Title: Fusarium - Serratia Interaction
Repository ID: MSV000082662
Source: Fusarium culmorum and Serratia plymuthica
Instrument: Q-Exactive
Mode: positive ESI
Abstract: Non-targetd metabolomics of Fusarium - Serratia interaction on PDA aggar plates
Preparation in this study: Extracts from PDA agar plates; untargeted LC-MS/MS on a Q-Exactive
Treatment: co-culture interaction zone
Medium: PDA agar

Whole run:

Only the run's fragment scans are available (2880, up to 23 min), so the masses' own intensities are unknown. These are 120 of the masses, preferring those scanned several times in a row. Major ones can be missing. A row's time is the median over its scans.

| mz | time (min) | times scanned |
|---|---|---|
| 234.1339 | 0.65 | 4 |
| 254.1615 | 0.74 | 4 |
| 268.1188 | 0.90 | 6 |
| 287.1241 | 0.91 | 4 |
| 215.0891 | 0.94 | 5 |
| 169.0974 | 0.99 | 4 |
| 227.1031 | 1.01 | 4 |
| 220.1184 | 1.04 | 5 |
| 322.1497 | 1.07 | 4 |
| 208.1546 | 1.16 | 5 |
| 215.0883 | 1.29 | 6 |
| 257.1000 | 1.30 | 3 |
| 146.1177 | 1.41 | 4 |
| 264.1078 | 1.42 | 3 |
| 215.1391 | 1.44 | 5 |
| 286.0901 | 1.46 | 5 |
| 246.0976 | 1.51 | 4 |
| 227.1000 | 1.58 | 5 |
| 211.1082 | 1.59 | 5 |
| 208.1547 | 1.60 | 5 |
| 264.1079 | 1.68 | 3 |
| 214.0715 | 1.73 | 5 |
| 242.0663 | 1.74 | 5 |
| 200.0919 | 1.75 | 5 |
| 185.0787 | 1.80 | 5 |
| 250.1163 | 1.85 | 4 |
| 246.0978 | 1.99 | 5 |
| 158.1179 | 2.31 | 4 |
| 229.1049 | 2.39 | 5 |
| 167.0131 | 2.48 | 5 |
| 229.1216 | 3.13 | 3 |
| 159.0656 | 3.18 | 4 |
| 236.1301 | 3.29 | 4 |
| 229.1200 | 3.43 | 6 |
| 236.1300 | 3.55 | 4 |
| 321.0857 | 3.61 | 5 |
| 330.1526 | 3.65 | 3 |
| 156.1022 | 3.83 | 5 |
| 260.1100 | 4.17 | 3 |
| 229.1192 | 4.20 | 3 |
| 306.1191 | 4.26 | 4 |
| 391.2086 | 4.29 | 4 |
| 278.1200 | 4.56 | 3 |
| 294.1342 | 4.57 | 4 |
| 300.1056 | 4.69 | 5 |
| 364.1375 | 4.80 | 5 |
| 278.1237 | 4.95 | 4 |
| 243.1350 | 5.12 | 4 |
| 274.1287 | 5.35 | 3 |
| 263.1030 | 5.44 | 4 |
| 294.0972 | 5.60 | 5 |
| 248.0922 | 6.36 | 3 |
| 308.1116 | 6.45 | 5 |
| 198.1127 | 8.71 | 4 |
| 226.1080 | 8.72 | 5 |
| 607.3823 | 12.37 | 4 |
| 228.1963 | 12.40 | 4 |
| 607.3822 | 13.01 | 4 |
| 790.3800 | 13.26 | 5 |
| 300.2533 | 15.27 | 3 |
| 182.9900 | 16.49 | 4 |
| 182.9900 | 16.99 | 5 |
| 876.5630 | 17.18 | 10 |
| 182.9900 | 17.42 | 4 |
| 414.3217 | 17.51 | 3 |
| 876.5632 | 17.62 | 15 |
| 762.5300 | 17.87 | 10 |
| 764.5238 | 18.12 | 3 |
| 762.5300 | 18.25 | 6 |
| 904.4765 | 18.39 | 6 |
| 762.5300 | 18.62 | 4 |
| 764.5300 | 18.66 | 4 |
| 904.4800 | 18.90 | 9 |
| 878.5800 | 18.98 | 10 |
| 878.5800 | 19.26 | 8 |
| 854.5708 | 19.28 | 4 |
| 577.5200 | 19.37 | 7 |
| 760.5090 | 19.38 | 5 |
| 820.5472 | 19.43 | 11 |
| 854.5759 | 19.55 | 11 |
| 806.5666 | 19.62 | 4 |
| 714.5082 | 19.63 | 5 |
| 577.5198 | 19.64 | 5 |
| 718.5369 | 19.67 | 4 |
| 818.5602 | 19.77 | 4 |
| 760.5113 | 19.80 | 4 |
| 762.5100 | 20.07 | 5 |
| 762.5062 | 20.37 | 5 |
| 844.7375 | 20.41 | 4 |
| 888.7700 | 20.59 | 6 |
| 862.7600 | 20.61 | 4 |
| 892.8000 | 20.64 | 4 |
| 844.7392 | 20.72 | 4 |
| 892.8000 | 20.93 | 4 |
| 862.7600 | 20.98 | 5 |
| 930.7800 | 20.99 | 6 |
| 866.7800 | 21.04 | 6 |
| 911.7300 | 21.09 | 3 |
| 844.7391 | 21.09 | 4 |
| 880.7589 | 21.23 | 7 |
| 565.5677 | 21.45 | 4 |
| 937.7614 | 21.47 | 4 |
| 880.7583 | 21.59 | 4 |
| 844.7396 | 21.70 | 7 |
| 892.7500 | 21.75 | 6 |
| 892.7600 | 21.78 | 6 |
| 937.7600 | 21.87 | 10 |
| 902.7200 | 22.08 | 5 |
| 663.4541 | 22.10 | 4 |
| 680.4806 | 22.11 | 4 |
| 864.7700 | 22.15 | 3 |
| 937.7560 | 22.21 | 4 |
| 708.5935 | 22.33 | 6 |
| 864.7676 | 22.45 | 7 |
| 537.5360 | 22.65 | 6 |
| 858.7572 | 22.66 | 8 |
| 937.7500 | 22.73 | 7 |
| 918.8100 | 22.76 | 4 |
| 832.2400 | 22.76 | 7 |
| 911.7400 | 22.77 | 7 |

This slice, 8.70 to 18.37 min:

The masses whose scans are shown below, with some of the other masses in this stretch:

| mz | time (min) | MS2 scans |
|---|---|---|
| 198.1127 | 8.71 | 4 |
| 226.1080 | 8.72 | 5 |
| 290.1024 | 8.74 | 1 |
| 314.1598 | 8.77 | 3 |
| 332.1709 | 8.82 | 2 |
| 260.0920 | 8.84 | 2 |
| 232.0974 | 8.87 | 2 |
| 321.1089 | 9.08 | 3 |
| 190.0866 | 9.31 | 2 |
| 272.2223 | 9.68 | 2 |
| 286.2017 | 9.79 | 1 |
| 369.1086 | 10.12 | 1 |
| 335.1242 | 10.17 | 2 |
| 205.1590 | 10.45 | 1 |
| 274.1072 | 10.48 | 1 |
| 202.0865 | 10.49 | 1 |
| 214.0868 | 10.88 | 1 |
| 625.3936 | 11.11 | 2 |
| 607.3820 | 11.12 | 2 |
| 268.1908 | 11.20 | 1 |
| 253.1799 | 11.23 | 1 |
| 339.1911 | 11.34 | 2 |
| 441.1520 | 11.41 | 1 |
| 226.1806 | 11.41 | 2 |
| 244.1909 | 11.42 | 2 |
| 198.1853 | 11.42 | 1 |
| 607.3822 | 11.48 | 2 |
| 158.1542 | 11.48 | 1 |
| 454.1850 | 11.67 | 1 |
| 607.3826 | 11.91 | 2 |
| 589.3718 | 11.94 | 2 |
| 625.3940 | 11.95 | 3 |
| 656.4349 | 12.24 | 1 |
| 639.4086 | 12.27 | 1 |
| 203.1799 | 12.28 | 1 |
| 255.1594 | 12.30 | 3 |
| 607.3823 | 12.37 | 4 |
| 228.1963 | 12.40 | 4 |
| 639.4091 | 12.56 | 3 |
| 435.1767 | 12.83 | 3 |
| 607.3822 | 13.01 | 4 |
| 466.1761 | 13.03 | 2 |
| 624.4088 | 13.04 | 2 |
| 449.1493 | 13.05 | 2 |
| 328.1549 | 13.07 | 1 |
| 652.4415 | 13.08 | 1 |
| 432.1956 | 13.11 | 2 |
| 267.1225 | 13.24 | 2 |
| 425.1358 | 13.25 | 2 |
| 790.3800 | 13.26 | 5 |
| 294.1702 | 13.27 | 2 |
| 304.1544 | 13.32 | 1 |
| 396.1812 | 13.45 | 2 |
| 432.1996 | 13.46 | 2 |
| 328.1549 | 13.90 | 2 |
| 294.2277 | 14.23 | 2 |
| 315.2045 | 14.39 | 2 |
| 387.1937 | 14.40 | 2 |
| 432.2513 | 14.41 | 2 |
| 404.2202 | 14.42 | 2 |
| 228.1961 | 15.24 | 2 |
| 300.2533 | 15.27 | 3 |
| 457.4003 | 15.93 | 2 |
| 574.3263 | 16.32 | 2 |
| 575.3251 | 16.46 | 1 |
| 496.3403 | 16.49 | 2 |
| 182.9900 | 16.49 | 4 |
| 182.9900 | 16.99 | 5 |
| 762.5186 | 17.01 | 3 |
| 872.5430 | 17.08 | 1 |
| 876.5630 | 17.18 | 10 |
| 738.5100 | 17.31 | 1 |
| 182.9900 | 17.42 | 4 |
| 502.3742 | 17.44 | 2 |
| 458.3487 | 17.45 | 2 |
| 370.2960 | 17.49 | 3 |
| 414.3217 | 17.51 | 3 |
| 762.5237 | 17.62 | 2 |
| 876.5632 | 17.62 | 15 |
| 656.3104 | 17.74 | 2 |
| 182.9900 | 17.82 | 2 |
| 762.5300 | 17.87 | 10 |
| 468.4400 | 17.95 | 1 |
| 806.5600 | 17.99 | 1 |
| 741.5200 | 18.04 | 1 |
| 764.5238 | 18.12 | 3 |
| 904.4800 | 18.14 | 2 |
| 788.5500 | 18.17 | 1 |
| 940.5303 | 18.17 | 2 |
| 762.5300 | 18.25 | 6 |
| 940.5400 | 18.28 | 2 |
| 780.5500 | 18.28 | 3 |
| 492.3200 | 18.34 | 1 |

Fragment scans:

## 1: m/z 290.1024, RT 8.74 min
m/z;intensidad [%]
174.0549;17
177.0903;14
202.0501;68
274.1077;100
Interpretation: Best ion formula, uncertain: C15H16NO5+.

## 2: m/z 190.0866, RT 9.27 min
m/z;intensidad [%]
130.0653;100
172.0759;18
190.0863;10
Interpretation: Ion C11H12NO2+, likely [M+H]+ of C11H11NO2; structure open. Confidence 0.99.
Peak assignments: 190.0863: C11H12NO2+ precursor; 172.0759: C11H10NO+ (H2O lost); 130.0653: C9H8N+ (C2H4O2 lost)

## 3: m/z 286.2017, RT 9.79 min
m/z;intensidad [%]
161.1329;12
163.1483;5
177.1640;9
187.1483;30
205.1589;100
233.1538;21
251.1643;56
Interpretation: Ion C15H28NO4+, likely [M+NH4]+ of C15H24O4; structure open. Confidence 0.98.
Peak assignments: 251.1643: C15H23O3+ (H2O + NH3 lost); 233.1538: C15H21O2+ (2 H2O + NH3 lost); 205.1589: C14H21O+; 187.1483: C14H19+; 177.1640: C13H21+; 163.1483: C12H19+; 161.1329: C12H17+

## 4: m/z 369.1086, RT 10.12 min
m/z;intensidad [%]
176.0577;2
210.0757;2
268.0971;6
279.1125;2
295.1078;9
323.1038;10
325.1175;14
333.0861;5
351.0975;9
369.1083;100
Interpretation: Ion C19H17N2O6+, likely [M+H]+ of C19H16N2O6; structure open. Confidence 0.94.
Peak assignments: 369.1083: C19H17N2O6+ precursor; 351.0975: C19H15N2O5+ (H2O lost); 333.0861: C19H13N2O4+ (2 H2O lost); 325.1175: C18H17N2O4+ (CO2 lost); 323.1038: C18H15N2O4+ (CH2O2 lost); 295.1078: C17H15N2O3+ (C2H2O3 lost); 279.1125: C17H15N2O2+ (C2H2O4 lost); 268.0971: C16H14NO3+; 210.0757: C10H12NO4+; 176.0577: C9H8N2O2+•

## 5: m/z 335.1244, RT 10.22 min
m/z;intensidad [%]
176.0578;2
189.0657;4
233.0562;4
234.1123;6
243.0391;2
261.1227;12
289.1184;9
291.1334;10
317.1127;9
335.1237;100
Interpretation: Ion C16H19N2O6+, likely [M+H]+ of C16H18N2O6; structure open. Confidence 0.96.
Peak assignments: 335.1237: C16H19N2O6+ precursor; 317.1127: C16H17N2O5+ (H2O lost); 291.1334: C15H19N2O4+ (CO2 lost); 289.1184: C15H17N2O4+ (CH2O2 lost); 261.1227: C14H17N2O3+ (C2H2O3 lost); 234.1123: C13H16NO3+; 233.0562: C11H9N2O4+; 189.0657: C10H9N2O2+; 176.0578: C9H8N2O2+•

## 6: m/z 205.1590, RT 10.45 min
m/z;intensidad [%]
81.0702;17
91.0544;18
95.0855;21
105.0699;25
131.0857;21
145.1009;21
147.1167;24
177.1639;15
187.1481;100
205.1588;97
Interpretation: Ion formula C14H21O+; adduct and structure open. Confidence 1.00.
Peak assignments: 205.1588: C14H21O+ precursor; 187.1481: C14H19+ (H2O lost); 177.1639: C13H21+ (CO lost); 147.1167: C11H15+ (C3H6O lost); 145.1009: C11H13+ (C3H8O lost); 131.0857: C10H11+ (C4H10O lost); 105.0699: C8H9+; 95.0855: C7H11+; 91.0544: C7H7+; 81.0702: C6H9+

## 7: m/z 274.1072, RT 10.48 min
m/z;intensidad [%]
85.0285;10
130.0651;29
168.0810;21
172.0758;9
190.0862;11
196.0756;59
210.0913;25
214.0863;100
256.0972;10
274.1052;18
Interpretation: Ion C15H16NO4+, likely [M+H]+ of C15H15NO4; structure open. Confidence 0.74.
Peak assignments: 274.1052: C15H16NO4+ precursor; 256.0972: C15H14NO3+ (H2O lost); 214.0863: C13H12NO2+ (C2H4O2 lost); 210.0913: C14H12NO+ (CH2O2 + H2O lost); 196.0756: C13H10NO+ (C2H6O3 lost); 190.0862: C11H12NO2+ (C4H4O2 lost); 172.0758: C11H10NO+; 168.0810: C12H10N+; 130.0651: C9H8N+; 85.0285: C4H5O2+

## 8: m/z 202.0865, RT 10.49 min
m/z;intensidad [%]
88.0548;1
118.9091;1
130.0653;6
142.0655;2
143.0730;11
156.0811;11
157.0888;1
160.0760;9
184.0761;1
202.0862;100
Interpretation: Ion C12H12NO2+, likely [M+H]+ of C12H11NO2; structure open. Confidence 0.77.
Peak assignments: 202.0862: C12H12NO2+ precursor; 184.0761: C12H10NO+ (H2O lost); 160.0760: C10H10NO+ (C2H2O lost); 156.0811: C11H10N+ (CH2O2 lost); 143.0730: C10H9N+•; 142.0655: C10H8N+ (C2H4O2 lost); 130.0653: C9H8N+ (C3H4O2 lost)

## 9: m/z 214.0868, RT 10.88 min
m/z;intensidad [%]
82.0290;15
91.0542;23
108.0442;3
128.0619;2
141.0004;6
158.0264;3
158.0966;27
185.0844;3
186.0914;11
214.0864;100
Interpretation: Best ion formula, uncertain: C13H12NO2+. Confidence 0.66.
Peak assignments: 214.0864: C13H12NO2+ precursor; 186.0914: C12H12NO+ (CO lost); 185.0844: C12H11NO+•; 158.0966: C11H12N+ (C2O2 lost); 108.0442: C6H6NO+; 91.0542: C7H7+; 82.0290: C4H4NO+

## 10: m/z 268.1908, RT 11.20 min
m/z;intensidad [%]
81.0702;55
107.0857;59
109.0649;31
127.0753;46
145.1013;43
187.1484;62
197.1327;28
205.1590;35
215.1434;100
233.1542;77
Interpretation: Ion C15H26NO3+, likely [M+NH4]+ of C15H22O3; structure open. Confidence 0.99.
Peak assignments: 233.1542: C15H21O2+ (H2O + NH3 lost); 215.1434: C15H19O+ (2 H2O + NH3 lost); 205.1590: C14H21O+ (CH5NO2 lost); 197.1327: C15H17+; 187.1484: C14H19+; 145.1013: C11H13+; 127.0753: C7H11O2+; 109.0649: C7H9O+; 107.0857: C8H11+; 81.0702: C6H9+

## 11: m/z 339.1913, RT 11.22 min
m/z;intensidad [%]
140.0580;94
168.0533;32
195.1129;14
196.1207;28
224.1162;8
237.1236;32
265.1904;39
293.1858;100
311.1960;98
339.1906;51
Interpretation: Ion C17H27N2O5+, likely [M+H]+ of C17H26N2O5; structure open. Confidence 0.75. Class: Carboxylic acids and derivatives.
Peak assignments: 339.1906: C17H27N2O5+ precursor; 311.1960: C16H27N2O4+ (CO lost); 293.1858: C16H25N2O3+ (CH2O2 lost); 265.1904: C15H25N2O2+ (C2H2O3 lost); 237.1236: C12H17N2O3+; 196.1207: C10H16N2O2+•; 195.1129: C10H15N2O2+; 168.0533: C7H8N2O3+•; 140.0580: C6H8N2O2+•

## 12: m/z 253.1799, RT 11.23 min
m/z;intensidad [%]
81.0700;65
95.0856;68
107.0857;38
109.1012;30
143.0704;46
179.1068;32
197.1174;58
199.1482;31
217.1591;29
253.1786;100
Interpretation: Ion C15H25O3+, likely [M+H]+ of C15H24O3; structure open. Confidence 0.91.
Peak assignments: 253.1786: C15H25O3+ precursor; 217.1591: C15H21O+ (2 H2O lost); 199.1482: C15H19+ (3 H2O lost); 197.1174: C11H17O3+ (C4H8 lost); 179.1068: C11H15O2+ (C4H10O lost); 143.0704: C7H11O3+; 109.1012: C8H13+; 107.0857: C8H11+; 95.0856: C7H11+; 81.0700: C6H9+

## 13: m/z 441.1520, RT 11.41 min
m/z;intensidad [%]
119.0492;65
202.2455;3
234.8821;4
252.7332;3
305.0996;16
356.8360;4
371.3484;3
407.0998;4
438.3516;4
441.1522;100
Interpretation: Best ion formula, uncertain: C22H26NaO8+. Confidence 0.87.
Peak assignments: 441.1522: C22H26NaO8+ precursor; 305.0996: C14H18NaO6+; 119.0492: C8H7O+
Chance of each structure for C22H26O8 [M+Na]+: 12% Cc1ccccc1C(=O)Oc1ccc(CCOC2OC(CO)C(O)C(O)C2O)cc1; 4% Cc1ccc(C(=O)Oc2ccc(CCOC3OC(CO)C(O)C(O)C3O)cc2)cc1; 84% other

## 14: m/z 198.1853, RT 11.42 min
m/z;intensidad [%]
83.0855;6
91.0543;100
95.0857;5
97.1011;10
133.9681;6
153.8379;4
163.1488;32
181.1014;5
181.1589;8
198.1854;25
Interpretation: Ion formula C12H24NO+; adduct and structure open. Confidence 0.99.
Peak assignments: 198.1854: C12H24NO+ precursor; 181.1589: C12H21O+ (NH3 lost); 163.1488: C12H19+ (H2O + NH3 lost); 97.1011: C7H13+; 95.0857: C7H11+; 91.0543: C7H7+; 83.0855: C6H11+

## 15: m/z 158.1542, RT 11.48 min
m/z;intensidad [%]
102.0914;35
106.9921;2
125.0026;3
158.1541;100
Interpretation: Ion C9H20NO+, likely [M+H]+ of C9H19NO; structure open. Confidence 0.93.
Peak assignments: 158.1541: C9H20NO+ precursor; 102.0914: C5H12NO+ (C4H8 lost)

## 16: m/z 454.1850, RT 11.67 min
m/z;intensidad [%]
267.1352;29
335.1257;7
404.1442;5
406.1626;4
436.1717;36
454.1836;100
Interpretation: Best ion formula, uncertain: C23H29NNaO7+. Another ion of the same compound would help confirm this. Confidence 0.88.
Peak assignments: 454.1836: C23H29NNaO7+ precursor; 436.1717: C23H27NNaO6+ (H2O lost); 406.1626: C22H25NNaO5+ (CH4O2 lost); 267.1352: C16H20NaO2+

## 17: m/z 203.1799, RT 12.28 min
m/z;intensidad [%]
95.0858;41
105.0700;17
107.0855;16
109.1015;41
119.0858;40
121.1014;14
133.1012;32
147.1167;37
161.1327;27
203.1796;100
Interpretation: Ion formula C15H23+; adduct and structure open. Confidence 1.00.
Peak assignments: 203.1796: C15H23+ precursor; 161.1327: C12H17+ (C3H6 lost); 147.1167: C11H15+ (C4H8 lost); 133.1012: C10H13+ (C5H10 lost); 121.1014: C9H13+ (C6H10 lost); 119.0858: C9H11+ (C6H12 lost); 109.1015: C8H13+ (C7H10 lost); 107.0855: C8H11+ (C7H12 lost); 105.0700: C8H9+ (C7H14 lost); 95.0858: C7H11+

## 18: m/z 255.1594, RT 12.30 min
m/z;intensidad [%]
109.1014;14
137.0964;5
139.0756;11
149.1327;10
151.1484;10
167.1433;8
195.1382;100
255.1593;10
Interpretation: Ion C14H23O4+, likely [M+H]+ of C14H22O4; structure open. Confidence 0.91.
Peak assignments: 255.1593: C14H23O4+ precursor; 195.1382: C12H19O2+ (C2H4O2 lost); 167.1433: C11H19O+ (C3H4O3 lost); 151.1484: C11H19+; 149.1327: C11H17+; 139.0756: C8H11O2+; 137.0964: C9H13O+; 109.1014: C8H13+

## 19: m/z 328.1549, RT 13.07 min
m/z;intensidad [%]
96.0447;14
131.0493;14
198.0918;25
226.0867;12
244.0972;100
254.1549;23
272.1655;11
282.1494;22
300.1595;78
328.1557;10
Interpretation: Ion formula C19H22NO4+; adduct and structure open. Confidence 0.99.
Peak assignments: 328.1557: C19H22NO4+ precursor; 300.1595: C18H22NO3+ (CO lost); 282.1494: C18H20NO2+ (CH2O2 lost); 272.1655: C17H22NO2+ (C2O2 lost); 254.1549: C17H20NO+ (C2H2O3 lost); 244.0972: C14H14NO3+ (C5H8O lost); 226.0867: C14H12NO2+; 198.0918: C13H12NO+; 131.0493: C9H7O+; 96.0447: C5H6NO+

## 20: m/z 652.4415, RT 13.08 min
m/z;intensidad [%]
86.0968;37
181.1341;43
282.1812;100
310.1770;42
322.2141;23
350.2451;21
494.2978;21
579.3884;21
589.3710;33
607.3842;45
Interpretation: Precursor loses C2H7N to 607.3842. Small ions: 86.0968 C5H12N+. Commonly read as 86.0968 (leucine or isoleucine immonium), though other structures fit. Formula: undetermined. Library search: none.

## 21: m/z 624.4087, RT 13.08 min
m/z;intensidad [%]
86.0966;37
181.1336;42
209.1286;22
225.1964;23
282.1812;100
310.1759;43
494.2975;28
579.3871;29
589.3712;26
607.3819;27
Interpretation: Ion C30H54N7O7+, likely [M+NH4]+ of C30H50N6O7; structure open. Confidence 0.92. Class: Carboxylic acids and derivatives.
Peak assignments: 607.3819: C30H51N6O7+ (NH3 lost); 589.3712: C30H49N6O6+ (H2O + NH3 lost); 579.3871: C29H51N6O6+ (CH3NO lost); 494.2975: C24H40N5O6+; 282.1812: C14H24N3O3+; 225.1964: C13H25N2O+; 209.1286: C11H17N2O2+; 181.1336: C10H17N2O+; 86.0966: C5H12N+
Chance of each structure for C30H50N6O7 [M+NH4]+: 23% fusahexin, CC(C)CC1NC(=O)C(C)NC(=O)C(CC(C)C)NC(=O)C(CC(C)C)NC(=O)C2CCC3OC(C)C(NC1=O)C(=O)N32; 77% other

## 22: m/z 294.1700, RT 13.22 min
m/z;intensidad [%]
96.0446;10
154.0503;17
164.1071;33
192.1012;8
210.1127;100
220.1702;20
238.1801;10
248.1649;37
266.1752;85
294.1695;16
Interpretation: Ion formula C16H24NO4+; adduct and structure open. Confidence 0.99. Class: Carboxylic acids and derivatives.
Peak assignments: 294.1695: C16H24NO4+ precursor; 266.1752: C15H24NO3+ (CO lost); 248.1649: C15H22NO2+ (CH2O2 lost); 238.1801: C14H24NO2+ (C2O2 lost); 220.1702: C14H22NO+ (C2H2O3 lost); 210.1127: C11H16NO3+ (C5H8O lost); 192.1012: C11H14NO2+; 164.1071: C10H14NO+; 154.0503: C7H8NO3+; 96.0446: C5H6NO+

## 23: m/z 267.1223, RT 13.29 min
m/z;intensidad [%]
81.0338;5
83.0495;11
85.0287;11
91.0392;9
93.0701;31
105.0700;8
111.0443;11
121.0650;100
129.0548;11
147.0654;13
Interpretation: Ion formula C14H19O5+; adduct and structure open. Confidence 0.99.
Peak assignments: 147.0654: C6H11O4+; 129.0548: C6H9O3+; 121.0650: C8H9O+; 111.0443: C6H7O2+; 105.0700: C8H9+; 93.0701: C7H9+; 91.0392: C3H7O3+; 85.0287: C4H5O2+; 83.0495: C5H7O+; 81.0338: C5H5O+

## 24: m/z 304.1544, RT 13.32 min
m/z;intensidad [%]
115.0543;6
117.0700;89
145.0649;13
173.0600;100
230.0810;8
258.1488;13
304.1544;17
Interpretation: Ion C17H22NO4+, likely [M+H]+ of C17H21NO4; structure open. Confidence 0.97. Class: Carboxylic acids and derivatives.
Peak assignments: 304.1544: C17H22NO4+ precursor; 258.1488: C16H20NO2+ (CH2O2 lost); 230.0810: C13H12NO3+ (C4H10O lost); 173.0600: C11H9O2+; 145.0649: C10H9O+; 117.0700: C9H9+; 115.0543: C9H7+

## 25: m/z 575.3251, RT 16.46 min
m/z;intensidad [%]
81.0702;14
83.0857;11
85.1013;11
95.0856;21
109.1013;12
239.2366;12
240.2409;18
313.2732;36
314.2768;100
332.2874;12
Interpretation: Small ions: 109.1013 C8H13+, 95.0856 C7H11+, 85.1013 C6H13+, 83.0857 C6H11+, 81.0702 C6H9+. Formula: undetermined. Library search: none.

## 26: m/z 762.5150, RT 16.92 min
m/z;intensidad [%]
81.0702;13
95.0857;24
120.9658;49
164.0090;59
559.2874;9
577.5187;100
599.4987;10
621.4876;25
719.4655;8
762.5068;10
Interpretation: Small ions: 95.0857 C7H11+, 81.0702 C6H9+. Formula: undetermined. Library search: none.

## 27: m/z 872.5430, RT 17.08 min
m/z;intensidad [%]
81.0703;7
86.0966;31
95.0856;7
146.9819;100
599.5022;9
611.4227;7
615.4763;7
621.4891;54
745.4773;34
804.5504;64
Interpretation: Small ions: 95.0856 C7H11+, 86.0966 C5H12N+, 81.0703 C6H9+. Commonly read as 86.0966 (leucine or isoleucine immonium), though other structures fit. Formula: undetermined. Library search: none.

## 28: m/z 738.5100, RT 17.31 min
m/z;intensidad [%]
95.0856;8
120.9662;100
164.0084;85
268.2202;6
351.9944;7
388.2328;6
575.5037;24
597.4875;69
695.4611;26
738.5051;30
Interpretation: Ion formula C39H74NNaO8P+; adduct and structure open. Confidence 0.97. Class: Glycerophospholipids.
Peak assignments: 738.5051: C39H74NNaO8P+ precursor; 695.4611: C37H69NaO8P+ (C2H5N lost); 164.0084: C2H8NNaO4P+; 95.0856: C7H11+

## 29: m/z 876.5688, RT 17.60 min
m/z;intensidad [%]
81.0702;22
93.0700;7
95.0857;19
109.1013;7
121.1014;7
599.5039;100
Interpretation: A weak lead: PI 36:4, C45H79O13P, [M+NH4]+. Confidence 0.57.
Peak assignments: 599.5039: C39H67O4+; 121.1014: C9H13+; 109.1013: C8H13+; 95.0857: C7H11+; 93.0700: C7H9+; 81.0702: C6H9+

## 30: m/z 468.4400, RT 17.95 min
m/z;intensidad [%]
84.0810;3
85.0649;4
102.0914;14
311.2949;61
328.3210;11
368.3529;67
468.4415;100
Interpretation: [M+H]+ of C29H57NO3; probably CCCCCCCCCCCCCCCCCC(=O)OCCN1C(C)(C)CC(O)CC1(C)C or a near isomer. Confidence 0.71. Class: Fatty Acyls.
Peak assignments: 468.4415: C29H58NO3+ precursor; 368.3529: C23H46NO2+; 328.3210: C20H42NO2+; 311.2949: C20H39O2+; 102.0914: C5H12NO+; 85.0649: C5H9O+; 84.0810: C5H10N+

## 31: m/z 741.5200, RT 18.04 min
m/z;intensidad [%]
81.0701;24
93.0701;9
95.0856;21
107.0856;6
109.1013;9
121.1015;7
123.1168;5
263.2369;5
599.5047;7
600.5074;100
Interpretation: Small ions: 123.1168 C9H15+, 121.1015 C9H13+, 109.1013 C8H13+, 107.0856 C8H11+, 95.0856 C7H11+, 93.0701 C7H9+, 81.0701 C6H9+. Formula: undetermined. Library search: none.

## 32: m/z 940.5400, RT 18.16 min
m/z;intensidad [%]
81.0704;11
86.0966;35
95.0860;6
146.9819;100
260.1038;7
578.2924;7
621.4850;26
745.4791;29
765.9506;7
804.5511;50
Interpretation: Small ions: 95.0860 C7H11+, 86.0966 C5H12N+, 81.0704 C6H9+. Commonly read as 86.0966 (leucine or isoleucine immonium), though other structures fit. Formula: undetermined. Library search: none.

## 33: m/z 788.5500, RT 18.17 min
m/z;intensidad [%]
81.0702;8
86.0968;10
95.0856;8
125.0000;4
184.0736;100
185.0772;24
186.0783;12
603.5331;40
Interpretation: Ion C42H79NO10P+, likely [M+H]+ of C42H78NO10P; structure open. Confidence 0.81. Class: Glycerophospholipids. A better scan would help confirm this.
Peak assignments: 603.5331: C39H71O4+; 184.0736: C5H15NO4P+; 125.0000: C2H6O4P+; 95.0856: C7H11+; 86.0968: C5H12N+; 81.0702: C6H9+

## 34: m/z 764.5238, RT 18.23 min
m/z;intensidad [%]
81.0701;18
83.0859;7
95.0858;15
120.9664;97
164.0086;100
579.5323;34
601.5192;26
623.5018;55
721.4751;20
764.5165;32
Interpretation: Precursor loses C2H8NO4P to 623.5018. Small ions: 95.0858 C7H11+, 83.0859 C6H11+, 81.0701 C6H9+. Formula: undetermined. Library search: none.

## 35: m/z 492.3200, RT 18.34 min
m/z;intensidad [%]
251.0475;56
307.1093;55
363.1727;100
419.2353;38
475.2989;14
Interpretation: [M+NH4]+ of C28H43O4P; best candidate, uncertain: bis(2,4-ditert-butylphenyl) hydrogen phosphate, CC(C)(C)c1ccc(OP(=O)(O)Oc2ccc(C(C)(C)C)cc2C(C)(C)C)c(C(C)(C)C)c1. Confidence 0.63. Class: Organic phosphoric acids and derivatives.
Peak assignments: 475.2989: C28H44O4P+ (NH3 lost); 419.2353: C24H36O4P+ (C4H11N lost); 363.1727: C20H28O4P+; 307.1093: C16H20O4P+
Chance of each structure for C28H43O4P [M+NH4]+: 63% bis(2,4-ditert-butylphenyl) hydrogen phosphate, CC(C)(C)c1ccc(OP(=O)(O)Oc2ccc(C(C)(C)C)cc2C(C)(C)C)c(C(C)(C)C)c1; 4% bis(2,6-ditert-butylphenyl) hydrogen phosphate, CC(C)(C)c1cccc(C(C)(C)C)c1OP(=O)(O)Oc1c(C(C)(C)C)cccc1C(C)(C)C; 3% bis(3,5-ditert-butylphenyl) hydrogen phosphate, CC(C)(C)c1cc(OP(=O)(O)Oc2cc(C(C)(C)C)cc(C(C)(C)C)c2)cc(C(C)(C)C)c1; 30% other

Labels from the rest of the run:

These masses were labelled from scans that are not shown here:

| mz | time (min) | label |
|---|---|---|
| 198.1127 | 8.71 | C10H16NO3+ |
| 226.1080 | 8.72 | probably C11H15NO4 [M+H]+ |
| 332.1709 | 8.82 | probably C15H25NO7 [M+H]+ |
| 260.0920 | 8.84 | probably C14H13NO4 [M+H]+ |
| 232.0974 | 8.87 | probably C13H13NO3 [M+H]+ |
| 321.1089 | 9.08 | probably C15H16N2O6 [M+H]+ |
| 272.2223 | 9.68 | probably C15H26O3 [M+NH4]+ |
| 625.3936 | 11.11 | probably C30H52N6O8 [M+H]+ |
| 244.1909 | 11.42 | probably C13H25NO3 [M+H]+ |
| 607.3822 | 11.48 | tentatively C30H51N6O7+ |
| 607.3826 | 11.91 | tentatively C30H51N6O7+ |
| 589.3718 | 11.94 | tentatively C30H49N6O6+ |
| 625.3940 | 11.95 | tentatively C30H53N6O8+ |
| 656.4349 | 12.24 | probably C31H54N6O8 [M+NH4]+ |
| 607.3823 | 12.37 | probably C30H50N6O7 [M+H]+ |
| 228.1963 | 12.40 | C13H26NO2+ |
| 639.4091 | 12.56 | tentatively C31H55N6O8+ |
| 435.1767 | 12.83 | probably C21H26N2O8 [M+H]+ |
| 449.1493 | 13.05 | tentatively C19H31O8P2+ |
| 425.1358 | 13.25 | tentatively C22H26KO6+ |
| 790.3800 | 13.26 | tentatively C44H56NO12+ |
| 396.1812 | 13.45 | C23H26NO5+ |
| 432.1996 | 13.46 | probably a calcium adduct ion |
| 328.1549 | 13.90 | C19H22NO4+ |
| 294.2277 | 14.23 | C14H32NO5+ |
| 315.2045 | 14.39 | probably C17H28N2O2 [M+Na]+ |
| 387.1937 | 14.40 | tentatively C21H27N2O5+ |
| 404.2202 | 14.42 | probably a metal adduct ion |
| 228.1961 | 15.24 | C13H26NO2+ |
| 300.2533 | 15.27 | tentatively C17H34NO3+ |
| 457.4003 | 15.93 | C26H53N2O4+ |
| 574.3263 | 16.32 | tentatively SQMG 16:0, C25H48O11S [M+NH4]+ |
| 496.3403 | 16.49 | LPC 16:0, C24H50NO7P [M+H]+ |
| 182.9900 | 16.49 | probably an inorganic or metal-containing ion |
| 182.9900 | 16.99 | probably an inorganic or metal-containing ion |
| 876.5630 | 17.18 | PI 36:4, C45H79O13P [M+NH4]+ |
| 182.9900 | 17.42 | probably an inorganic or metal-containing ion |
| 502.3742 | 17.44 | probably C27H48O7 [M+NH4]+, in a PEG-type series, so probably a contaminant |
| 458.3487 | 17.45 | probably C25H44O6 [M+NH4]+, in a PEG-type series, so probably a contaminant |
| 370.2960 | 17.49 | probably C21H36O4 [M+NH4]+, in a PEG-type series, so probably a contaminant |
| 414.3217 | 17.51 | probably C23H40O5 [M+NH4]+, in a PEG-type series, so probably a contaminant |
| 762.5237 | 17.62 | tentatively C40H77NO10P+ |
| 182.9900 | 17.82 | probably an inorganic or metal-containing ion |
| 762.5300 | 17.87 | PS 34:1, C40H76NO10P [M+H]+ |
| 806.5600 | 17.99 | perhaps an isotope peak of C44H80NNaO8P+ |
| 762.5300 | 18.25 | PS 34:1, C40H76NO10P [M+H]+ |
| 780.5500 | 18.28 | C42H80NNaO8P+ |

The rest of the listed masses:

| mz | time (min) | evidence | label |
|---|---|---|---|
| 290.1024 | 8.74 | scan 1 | tentatively C15H16NO5+ |
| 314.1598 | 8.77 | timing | probably [M+H-H2O]+ of the molecule that gives 332.1709 (C15H25NO7) |
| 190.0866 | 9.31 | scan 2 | probably C11H11NO2 [M+H]+ |
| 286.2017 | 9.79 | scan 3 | probably C15H24O4 [M+NH4]+ |
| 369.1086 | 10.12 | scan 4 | probably C19H16N2O6 [M+H]+ |
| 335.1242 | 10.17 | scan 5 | probably C16H18N2O6 [M+H]+ |
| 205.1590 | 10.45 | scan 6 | C14H21O+ |
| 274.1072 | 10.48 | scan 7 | probably C15H15NO4 [M+H]+ |
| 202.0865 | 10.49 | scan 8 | probably C12H11NO2 [M+H]+ |
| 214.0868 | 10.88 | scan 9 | tentatively C13H12NO2+ |
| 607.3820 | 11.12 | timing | probably [M+H-H2O]+ of the molecule that gives 625.3936 (C30H52N6O8) |
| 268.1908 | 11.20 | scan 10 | probably C15H22O3 [M+NH4]+ |
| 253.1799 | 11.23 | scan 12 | probably C15H24O3 [M+H]+ |
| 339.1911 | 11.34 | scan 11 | probably C17H26N2O5 [M+H]+ |
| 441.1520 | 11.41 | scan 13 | tentatively C22H26NaO8+ |
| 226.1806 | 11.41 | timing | probably [M+H-H2O]+ of the molecule that gives 244.1909 (C13H25NO3) |
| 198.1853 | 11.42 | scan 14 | C12H24NO+ |
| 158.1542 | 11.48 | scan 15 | probably C9H19NO [M+H]+ |
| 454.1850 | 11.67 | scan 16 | tentatively C23H29NNaO7+ |
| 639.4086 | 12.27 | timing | probably [M+H]+ of the molecule that gives 656.4349 (C31H54N6O8) |
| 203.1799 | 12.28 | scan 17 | C15H23+ |
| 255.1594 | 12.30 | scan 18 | probably C14H22O4 [M+H]+ |
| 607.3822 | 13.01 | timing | probably [M+H]+ of the molecule that gives 624.4088 (C30H50N6O7) |
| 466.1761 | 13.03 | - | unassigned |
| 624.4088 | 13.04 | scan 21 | probably C30H50N6O7 [M+NH4]+ |
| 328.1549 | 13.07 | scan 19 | C19H22NO4+ |
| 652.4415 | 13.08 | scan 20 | unassigned |
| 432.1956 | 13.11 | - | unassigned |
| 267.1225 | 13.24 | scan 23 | C14H19O5+ |
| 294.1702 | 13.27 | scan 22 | C16H24NO4+ |
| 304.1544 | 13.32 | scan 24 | probably C17H21NO4 [M+H]+ |
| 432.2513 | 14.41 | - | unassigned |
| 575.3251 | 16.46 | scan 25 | unassigned |
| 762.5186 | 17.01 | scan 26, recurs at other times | unassigned (perhaps background, or a peak's tail) |
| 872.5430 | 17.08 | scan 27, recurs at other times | unassigned (perhaps background, or a peak's tail) |
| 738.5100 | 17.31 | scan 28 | C39H74NNaO8P+ |
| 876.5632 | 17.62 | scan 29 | tentatively PI 36:4, C45H79O13P [M+NH4]+ |
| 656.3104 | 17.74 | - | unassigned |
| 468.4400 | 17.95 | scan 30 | likely CCCCCCCCCCCCCCCCCC(=O)OCCN1C(C)(C)CC(O)CC1(C)C or an isomer, C29H57NO3 [M+H]+, usually a lab contaminant |
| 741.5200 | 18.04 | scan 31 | unassigned |
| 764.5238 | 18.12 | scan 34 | unassigned |
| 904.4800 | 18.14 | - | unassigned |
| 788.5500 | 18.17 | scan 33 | probably C42H78NO10P [M+H]+ |
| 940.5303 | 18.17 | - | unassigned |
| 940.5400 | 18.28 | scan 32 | unassigned |
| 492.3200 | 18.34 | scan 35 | tentatively bis(2,4-ditert-butylphenyl) hydrogen phosphate, C28H43O4P [M+NH4]+, usually a lab contaminant |

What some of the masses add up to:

- At 8.82 min, 2 masses probably come from one molecule, C15H25NO7: 332.1709 [M+H]+ and 314.1598 [M+H-H2O]+.
- At 11.11 min, 2 masses probably come from one molecule, C30H52N6O8: 625.3936 [M+H]+ and 607.3820 [M+H-H2O]+.
- At 11.42 min, 2 masses probably come from one molecule, C13H25NO3: 244.1909 [M+H]+ and 226.1806 [M+H-H2O]+.
- At 12.24 min, 2 masses probably come from one molecule, C31H54N6O8: 656.4349 [M+NH4]+ and 639.4086 [M+H]+.
- At 13.04 min, 2 masses probably come from one molecule, C30H50N6O7: 624.4088 [M+NH4]+ and 607.3822 [M+H]+.